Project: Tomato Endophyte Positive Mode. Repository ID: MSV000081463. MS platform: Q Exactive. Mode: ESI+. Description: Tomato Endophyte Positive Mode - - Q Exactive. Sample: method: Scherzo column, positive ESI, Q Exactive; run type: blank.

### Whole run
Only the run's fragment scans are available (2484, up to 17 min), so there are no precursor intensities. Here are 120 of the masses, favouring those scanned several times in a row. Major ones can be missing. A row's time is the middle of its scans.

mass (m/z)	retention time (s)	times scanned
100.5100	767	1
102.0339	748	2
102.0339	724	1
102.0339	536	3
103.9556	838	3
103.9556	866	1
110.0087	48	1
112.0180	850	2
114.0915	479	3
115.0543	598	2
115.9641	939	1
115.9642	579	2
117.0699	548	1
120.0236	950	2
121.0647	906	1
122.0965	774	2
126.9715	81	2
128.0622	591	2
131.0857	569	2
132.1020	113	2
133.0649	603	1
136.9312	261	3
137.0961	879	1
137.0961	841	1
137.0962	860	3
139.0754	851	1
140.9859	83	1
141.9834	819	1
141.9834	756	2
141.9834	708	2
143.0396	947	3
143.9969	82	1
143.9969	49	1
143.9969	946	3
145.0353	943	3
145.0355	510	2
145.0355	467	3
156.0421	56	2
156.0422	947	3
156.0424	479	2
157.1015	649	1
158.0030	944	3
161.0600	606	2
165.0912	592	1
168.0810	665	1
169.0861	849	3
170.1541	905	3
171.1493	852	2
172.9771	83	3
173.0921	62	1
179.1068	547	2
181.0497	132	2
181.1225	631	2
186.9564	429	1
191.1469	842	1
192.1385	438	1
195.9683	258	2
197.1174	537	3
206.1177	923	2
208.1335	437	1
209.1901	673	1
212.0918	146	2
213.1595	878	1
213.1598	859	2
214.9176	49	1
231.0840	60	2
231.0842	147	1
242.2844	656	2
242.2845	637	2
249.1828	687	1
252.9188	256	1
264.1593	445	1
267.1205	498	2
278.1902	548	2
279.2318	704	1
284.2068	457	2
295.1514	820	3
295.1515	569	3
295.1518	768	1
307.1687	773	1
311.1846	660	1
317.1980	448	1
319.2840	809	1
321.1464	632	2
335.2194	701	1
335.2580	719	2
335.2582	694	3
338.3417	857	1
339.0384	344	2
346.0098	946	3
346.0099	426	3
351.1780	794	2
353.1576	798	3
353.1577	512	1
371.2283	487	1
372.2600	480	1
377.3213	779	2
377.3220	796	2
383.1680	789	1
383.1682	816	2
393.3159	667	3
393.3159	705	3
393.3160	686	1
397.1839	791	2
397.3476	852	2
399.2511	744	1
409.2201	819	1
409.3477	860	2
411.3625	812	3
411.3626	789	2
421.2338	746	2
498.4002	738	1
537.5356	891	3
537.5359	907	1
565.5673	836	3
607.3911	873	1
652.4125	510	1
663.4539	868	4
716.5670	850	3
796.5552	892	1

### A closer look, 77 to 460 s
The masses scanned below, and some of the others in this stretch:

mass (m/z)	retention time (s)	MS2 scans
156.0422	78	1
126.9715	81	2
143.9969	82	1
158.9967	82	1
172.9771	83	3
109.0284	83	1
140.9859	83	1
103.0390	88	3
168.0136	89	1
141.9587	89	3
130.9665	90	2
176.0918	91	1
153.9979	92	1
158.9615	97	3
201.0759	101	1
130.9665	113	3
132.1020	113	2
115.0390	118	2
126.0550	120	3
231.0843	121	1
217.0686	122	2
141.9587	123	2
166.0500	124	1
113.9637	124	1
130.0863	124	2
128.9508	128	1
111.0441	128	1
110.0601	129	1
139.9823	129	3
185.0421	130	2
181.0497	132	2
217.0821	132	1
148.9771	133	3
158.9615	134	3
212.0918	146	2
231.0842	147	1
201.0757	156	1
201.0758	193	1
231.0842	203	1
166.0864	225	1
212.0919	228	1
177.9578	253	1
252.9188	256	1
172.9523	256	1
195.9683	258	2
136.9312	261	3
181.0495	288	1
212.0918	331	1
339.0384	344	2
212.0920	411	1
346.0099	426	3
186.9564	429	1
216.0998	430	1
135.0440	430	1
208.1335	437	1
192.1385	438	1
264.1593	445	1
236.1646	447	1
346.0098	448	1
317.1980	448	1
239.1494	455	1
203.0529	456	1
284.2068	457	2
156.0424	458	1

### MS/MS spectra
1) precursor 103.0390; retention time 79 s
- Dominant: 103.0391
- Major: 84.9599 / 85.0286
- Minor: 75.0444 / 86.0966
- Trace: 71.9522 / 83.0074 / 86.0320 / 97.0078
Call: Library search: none. Formula: undetermined. Neutral losses: H2O to 85.0286, CO to 75.0444. By mass alone: 85.0286 C4H5O2+, 75.0444 C3H7O2+.

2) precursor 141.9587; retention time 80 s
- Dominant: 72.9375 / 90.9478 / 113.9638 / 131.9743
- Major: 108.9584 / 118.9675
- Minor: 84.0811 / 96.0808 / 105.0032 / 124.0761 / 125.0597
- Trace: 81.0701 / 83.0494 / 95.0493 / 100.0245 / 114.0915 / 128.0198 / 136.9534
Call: Reads as inorganic or metal-containing ion. Confidence 0.80.

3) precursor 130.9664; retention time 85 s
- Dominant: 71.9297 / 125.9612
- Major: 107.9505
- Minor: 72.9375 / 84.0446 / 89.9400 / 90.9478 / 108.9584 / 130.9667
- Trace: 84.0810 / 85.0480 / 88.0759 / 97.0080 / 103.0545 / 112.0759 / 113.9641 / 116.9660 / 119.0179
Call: Reads as inorganic or metal-containing ion. Confidence 0.80.

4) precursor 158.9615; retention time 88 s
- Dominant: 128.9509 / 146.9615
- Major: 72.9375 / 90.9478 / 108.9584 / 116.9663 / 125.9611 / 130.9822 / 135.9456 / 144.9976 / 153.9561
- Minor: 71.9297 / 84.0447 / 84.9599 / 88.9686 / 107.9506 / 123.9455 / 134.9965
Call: Reads as salt cluster ion. Confidence 0.80.

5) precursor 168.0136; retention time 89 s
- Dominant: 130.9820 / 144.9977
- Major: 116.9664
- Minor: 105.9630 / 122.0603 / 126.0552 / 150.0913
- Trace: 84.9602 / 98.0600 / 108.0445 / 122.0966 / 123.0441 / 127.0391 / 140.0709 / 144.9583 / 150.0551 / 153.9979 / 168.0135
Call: Reads as inorganic or metal-containing ion. This scan alone may not settle the call. Confidence 0.78.

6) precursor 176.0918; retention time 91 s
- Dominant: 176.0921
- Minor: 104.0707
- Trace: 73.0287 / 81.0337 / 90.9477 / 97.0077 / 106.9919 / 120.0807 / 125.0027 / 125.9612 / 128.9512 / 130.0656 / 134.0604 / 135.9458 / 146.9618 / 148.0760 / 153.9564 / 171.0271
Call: Likely formula C7H14NO4 ([M]+, ion C7H14NO4+).

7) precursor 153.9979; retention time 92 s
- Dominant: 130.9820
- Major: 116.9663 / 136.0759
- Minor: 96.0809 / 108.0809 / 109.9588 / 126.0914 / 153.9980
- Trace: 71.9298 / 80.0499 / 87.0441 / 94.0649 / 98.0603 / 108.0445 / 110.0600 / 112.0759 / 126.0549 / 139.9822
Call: Reads as inorganic or metal-containing ion. Confidence 0.80.

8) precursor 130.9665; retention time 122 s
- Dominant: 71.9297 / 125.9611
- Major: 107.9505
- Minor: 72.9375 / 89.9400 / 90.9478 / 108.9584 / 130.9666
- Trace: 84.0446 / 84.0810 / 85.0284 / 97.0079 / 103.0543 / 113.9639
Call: Reads as inorganic or metal-containing ion. Confidence 0.80.

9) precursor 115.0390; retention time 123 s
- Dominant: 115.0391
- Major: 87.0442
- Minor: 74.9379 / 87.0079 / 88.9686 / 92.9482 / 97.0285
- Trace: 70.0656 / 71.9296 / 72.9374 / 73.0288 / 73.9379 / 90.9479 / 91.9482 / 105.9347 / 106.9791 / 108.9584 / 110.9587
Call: Likely formula C5H6O3 ([M+H]+, ion C5H7O3+). This scan alone may not settle the call. Confidence 0.80.
Ranked candidates for C5H6O3 [M+H]+: 8% 4-hydroxy-2,3-dihydropyran-6-one, O=C1C=C(O)CCO1; 4% 2,3-dihydro-1,4-dioxepin-5-one, O=C1C=COCCO1; 4% CC1=C(O)C(=O)CO1; 84% not listed
Annotated peaks: 115.0391: C5H7O3+ (precursor); 97.0285: C5H5O2+ (loss of H2O); 87.0442: C4H7O2+ (loss of CO); 87.0079: C3H3O3+ (loss of C2H4); 73.0288: C3H5O2+ (loss of C2H2O)

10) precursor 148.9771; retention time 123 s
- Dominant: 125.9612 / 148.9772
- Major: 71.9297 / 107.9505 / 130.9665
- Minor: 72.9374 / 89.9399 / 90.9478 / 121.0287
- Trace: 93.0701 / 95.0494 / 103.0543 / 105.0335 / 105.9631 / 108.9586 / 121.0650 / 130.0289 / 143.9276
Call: Probably not a sample metabolite as such: iron adduct ion, FeC2H7NO3+. Confidence 0.97.

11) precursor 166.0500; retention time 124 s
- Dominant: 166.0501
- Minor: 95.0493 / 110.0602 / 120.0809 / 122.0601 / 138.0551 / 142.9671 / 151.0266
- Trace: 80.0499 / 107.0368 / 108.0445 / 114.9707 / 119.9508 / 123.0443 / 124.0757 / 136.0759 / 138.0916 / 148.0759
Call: Likely formula C8H7NO3 ([M+H]+, ion C8H8NO3+). Confidence 0.87.
Ranked candidates for C8H7NO3 [M+H]+: 45% Coixol, COc1ccc2nc(O)oc2c1; 11% 5-methoxy-3H-1,3-benzoxazol-2-one, COc1ccc2oc(=O)[nH]c2c1; 44% not listed
Annotated peaks: 166.0501: C8H8NO3+ (precursor); 151.0266: C7H5NO3+•; 138.0551: C7H8NO2+ (loss of CO); 123.0443: C7H7O2+ (loss of HNCO); 122.0601: C7H8NO+ (loss of CO2); 110.0602: C6H8NO+ (loss of C2O2); 108.0445: C6H6NO+ (loss of C2H2O2); 107.0368: C6H5NO+•; 95.0493: C6H7O+ (loss of C2HNO2); 80.0499: C5H6N+ (loss of C3H2O3)

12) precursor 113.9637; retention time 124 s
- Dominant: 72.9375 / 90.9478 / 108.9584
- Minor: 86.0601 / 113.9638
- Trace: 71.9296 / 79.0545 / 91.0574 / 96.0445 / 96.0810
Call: Probably not a sample metabolite as such: iron adduct ion, FeC2H4NO+. Confidence 0.97.

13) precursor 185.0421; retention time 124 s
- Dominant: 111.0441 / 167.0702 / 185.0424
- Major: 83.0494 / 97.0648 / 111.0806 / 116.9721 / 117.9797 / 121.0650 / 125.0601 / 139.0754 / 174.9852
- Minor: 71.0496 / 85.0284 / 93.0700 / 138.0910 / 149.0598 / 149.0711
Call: Tentative composition C6H10NaO5+.

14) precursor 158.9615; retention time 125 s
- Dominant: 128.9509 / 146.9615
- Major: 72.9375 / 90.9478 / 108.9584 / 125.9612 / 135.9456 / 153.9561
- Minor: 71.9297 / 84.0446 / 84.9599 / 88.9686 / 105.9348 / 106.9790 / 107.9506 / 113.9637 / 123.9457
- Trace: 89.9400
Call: Reads as salt cluster ion. Confidence 0.80.

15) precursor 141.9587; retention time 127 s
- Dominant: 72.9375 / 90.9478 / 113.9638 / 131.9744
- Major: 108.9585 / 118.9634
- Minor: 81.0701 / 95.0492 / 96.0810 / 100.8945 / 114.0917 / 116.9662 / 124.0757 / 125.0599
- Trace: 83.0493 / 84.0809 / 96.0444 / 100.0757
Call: Reads as inorganic or metal-containing ion. Confidence 0.80.

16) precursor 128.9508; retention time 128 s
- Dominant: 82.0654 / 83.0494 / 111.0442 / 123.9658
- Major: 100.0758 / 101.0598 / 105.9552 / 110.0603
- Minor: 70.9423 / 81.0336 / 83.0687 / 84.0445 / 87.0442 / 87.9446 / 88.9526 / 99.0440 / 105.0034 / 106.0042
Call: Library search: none. Formula: undetermined.

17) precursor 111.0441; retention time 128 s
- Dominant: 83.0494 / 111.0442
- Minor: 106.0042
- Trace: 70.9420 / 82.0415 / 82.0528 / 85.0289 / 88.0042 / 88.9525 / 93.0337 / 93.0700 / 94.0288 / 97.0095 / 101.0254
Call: Likely formula C6H6O2 ([M+H]+, ion C6H7O2+). Confidence 0.82.
Ranked candidates for C6H6O2 [M+H]+: 9% Hydroquinone, Oc1ccc(O)cc1; 6% Resorcinol, Oc1cccc(O)c1; 6% Catechol, Oc1ccccc1O; 4% 5-Methylfurfural, Cc1ccc(C=O)o1; 75% not listed
Annotated peaks: 111.0442: C6H7O2+ (precursor); 93.0337: C6H5O+ (loss of H2O); 83.0494: C5H7O+ (loss of CO)

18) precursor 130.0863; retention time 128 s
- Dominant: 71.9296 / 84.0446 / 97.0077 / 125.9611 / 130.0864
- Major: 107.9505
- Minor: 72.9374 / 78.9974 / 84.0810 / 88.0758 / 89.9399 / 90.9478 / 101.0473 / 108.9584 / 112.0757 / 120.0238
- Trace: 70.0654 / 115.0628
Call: Likely formula C6H11NO2 ([M+H]+, ion C6H12NO2+). Much of the strong signal is not assigned to this ion.

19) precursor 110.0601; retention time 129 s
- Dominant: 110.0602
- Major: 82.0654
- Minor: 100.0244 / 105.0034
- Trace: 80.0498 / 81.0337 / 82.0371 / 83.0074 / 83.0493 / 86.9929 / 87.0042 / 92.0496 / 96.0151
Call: Ion formula C6H8NO+; adduct and structure open.

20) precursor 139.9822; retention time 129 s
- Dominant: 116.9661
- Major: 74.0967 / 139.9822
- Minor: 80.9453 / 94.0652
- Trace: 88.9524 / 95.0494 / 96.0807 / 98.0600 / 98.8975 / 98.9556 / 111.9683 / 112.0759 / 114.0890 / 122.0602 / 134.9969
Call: Reads as inorganic or metal-containing ion. This scan alone may not settle the call. Confidence 0.78.

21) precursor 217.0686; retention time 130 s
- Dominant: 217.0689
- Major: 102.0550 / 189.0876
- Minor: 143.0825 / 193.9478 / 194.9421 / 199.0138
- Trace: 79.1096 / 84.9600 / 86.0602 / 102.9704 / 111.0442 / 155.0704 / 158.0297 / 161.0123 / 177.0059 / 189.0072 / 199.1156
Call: Tentative composition C7H14NaO6+. The call may need more than this one scan.

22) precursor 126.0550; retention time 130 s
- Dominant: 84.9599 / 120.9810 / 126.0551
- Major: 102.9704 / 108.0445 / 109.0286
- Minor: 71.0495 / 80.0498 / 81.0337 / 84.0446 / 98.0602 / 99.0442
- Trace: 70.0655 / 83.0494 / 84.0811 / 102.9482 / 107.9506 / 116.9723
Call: Likely formula C6H7NO2 ([M+H]+, ion C6H8NO2+).

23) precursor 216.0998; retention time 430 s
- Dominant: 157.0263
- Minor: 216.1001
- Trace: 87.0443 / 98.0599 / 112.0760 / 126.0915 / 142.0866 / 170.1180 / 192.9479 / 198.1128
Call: Likely formula C11H15NO2 ([M+Na]+, ion C11H15NNaO2+). Another ion of the same compound would help confirm this. Confidence 0.86.
Annotated peaks: 216.1001: C11H15NNaO2+ (precursor); 157.0263: C8H6NaO2+ (loss of C3H9N)

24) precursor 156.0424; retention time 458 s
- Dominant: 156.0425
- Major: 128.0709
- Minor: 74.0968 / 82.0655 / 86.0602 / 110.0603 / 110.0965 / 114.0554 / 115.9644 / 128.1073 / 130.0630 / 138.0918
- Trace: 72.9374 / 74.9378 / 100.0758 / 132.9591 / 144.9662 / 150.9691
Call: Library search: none. Formula: undetermined.

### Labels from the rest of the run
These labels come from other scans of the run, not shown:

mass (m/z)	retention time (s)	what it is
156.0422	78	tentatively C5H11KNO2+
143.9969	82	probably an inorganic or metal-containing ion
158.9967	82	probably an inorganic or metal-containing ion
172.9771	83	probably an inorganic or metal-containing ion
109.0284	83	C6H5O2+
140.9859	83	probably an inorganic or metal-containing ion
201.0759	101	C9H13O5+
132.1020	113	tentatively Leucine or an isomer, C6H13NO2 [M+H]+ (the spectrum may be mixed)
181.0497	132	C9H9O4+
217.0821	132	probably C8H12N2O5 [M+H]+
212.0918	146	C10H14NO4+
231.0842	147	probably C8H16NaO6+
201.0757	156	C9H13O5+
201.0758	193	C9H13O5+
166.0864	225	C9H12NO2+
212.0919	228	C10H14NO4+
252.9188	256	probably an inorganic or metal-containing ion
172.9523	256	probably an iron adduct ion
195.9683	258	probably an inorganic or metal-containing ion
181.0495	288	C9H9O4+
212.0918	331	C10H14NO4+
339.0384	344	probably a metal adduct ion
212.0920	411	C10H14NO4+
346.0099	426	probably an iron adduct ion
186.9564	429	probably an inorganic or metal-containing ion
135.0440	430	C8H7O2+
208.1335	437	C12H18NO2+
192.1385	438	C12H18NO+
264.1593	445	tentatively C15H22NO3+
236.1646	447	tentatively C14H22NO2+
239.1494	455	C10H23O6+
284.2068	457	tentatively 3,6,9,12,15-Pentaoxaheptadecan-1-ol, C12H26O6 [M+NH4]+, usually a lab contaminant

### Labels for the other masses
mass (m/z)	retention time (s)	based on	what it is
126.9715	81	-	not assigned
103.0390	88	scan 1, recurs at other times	not assigned (perhaps background, or a peak's tail)
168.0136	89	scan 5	probably an inorganic or metal-containing ion
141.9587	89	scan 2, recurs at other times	probably an inorganic or metal-containing ion (perhaps background, or a peak's tail)
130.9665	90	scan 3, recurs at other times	probably an inorganic or metal-containing ion (perhaps background, or a peak's tail)
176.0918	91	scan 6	probably C7H14NO4 [M]+
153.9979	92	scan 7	probably an inorganic or metal-containing ion
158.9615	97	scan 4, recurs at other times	probably a salt cluster ion (perhaps background, or a peak's tail)
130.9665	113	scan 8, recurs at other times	probably an inorganic or metal-containing ion (perhaps background, or a peak's tail)
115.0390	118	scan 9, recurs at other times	probably C5H6O3 [M+H]+ (perhaps background, or a peak's tail)
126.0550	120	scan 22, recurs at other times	probably C6H7NO2 [M+H]+ (perhaps background, or a peak's tail)
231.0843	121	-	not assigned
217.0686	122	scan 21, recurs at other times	tentatively C7H14NaO6+ (perhaps background, or a peak's tail)
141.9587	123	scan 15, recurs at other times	probably an inorganic or metal-containing ion (perhaps background, or a peak's tail)
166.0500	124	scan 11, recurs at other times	probably C8H7NO3 [M+H]+ (perhaps background, or a peak's tail)
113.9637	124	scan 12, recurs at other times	probably an iron adduct ion (perhaps background, or a peak's tail)
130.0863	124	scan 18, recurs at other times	probably C6H11NO2 [M+H]+ (the spectrum may be mixed) (perhaps background, or a peak's tail)
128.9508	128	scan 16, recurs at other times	not assigned (perhaps background, or a peak's tail)
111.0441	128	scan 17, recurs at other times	probably C6H6O2 [M+H]+ (perhaps background, or a peak's tail)
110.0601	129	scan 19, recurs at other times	probably C6H8NO+ (perhaps background, or a peak's tail)
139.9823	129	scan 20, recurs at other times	probably an inorganic or metal-containing ion (perhaps background, or a peak's tail)
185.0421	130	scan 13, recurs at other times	tentatively C6H10NaO5+ (perhaps background, or a peak's tail)
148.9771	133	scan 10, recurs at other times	probably an iron adduct ion (perhaps background, or a peak's tail)
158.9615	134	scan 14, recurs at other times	probably a salt cluster ion (perhaps background, or a peak's tail)
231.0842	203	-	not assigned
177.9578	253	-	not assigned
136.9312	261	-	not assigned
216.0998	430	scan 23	probably C11H15NO2 [M+Na]+
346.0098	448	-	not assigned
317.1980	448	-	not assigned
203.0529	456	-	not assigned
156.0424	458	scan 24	not assigned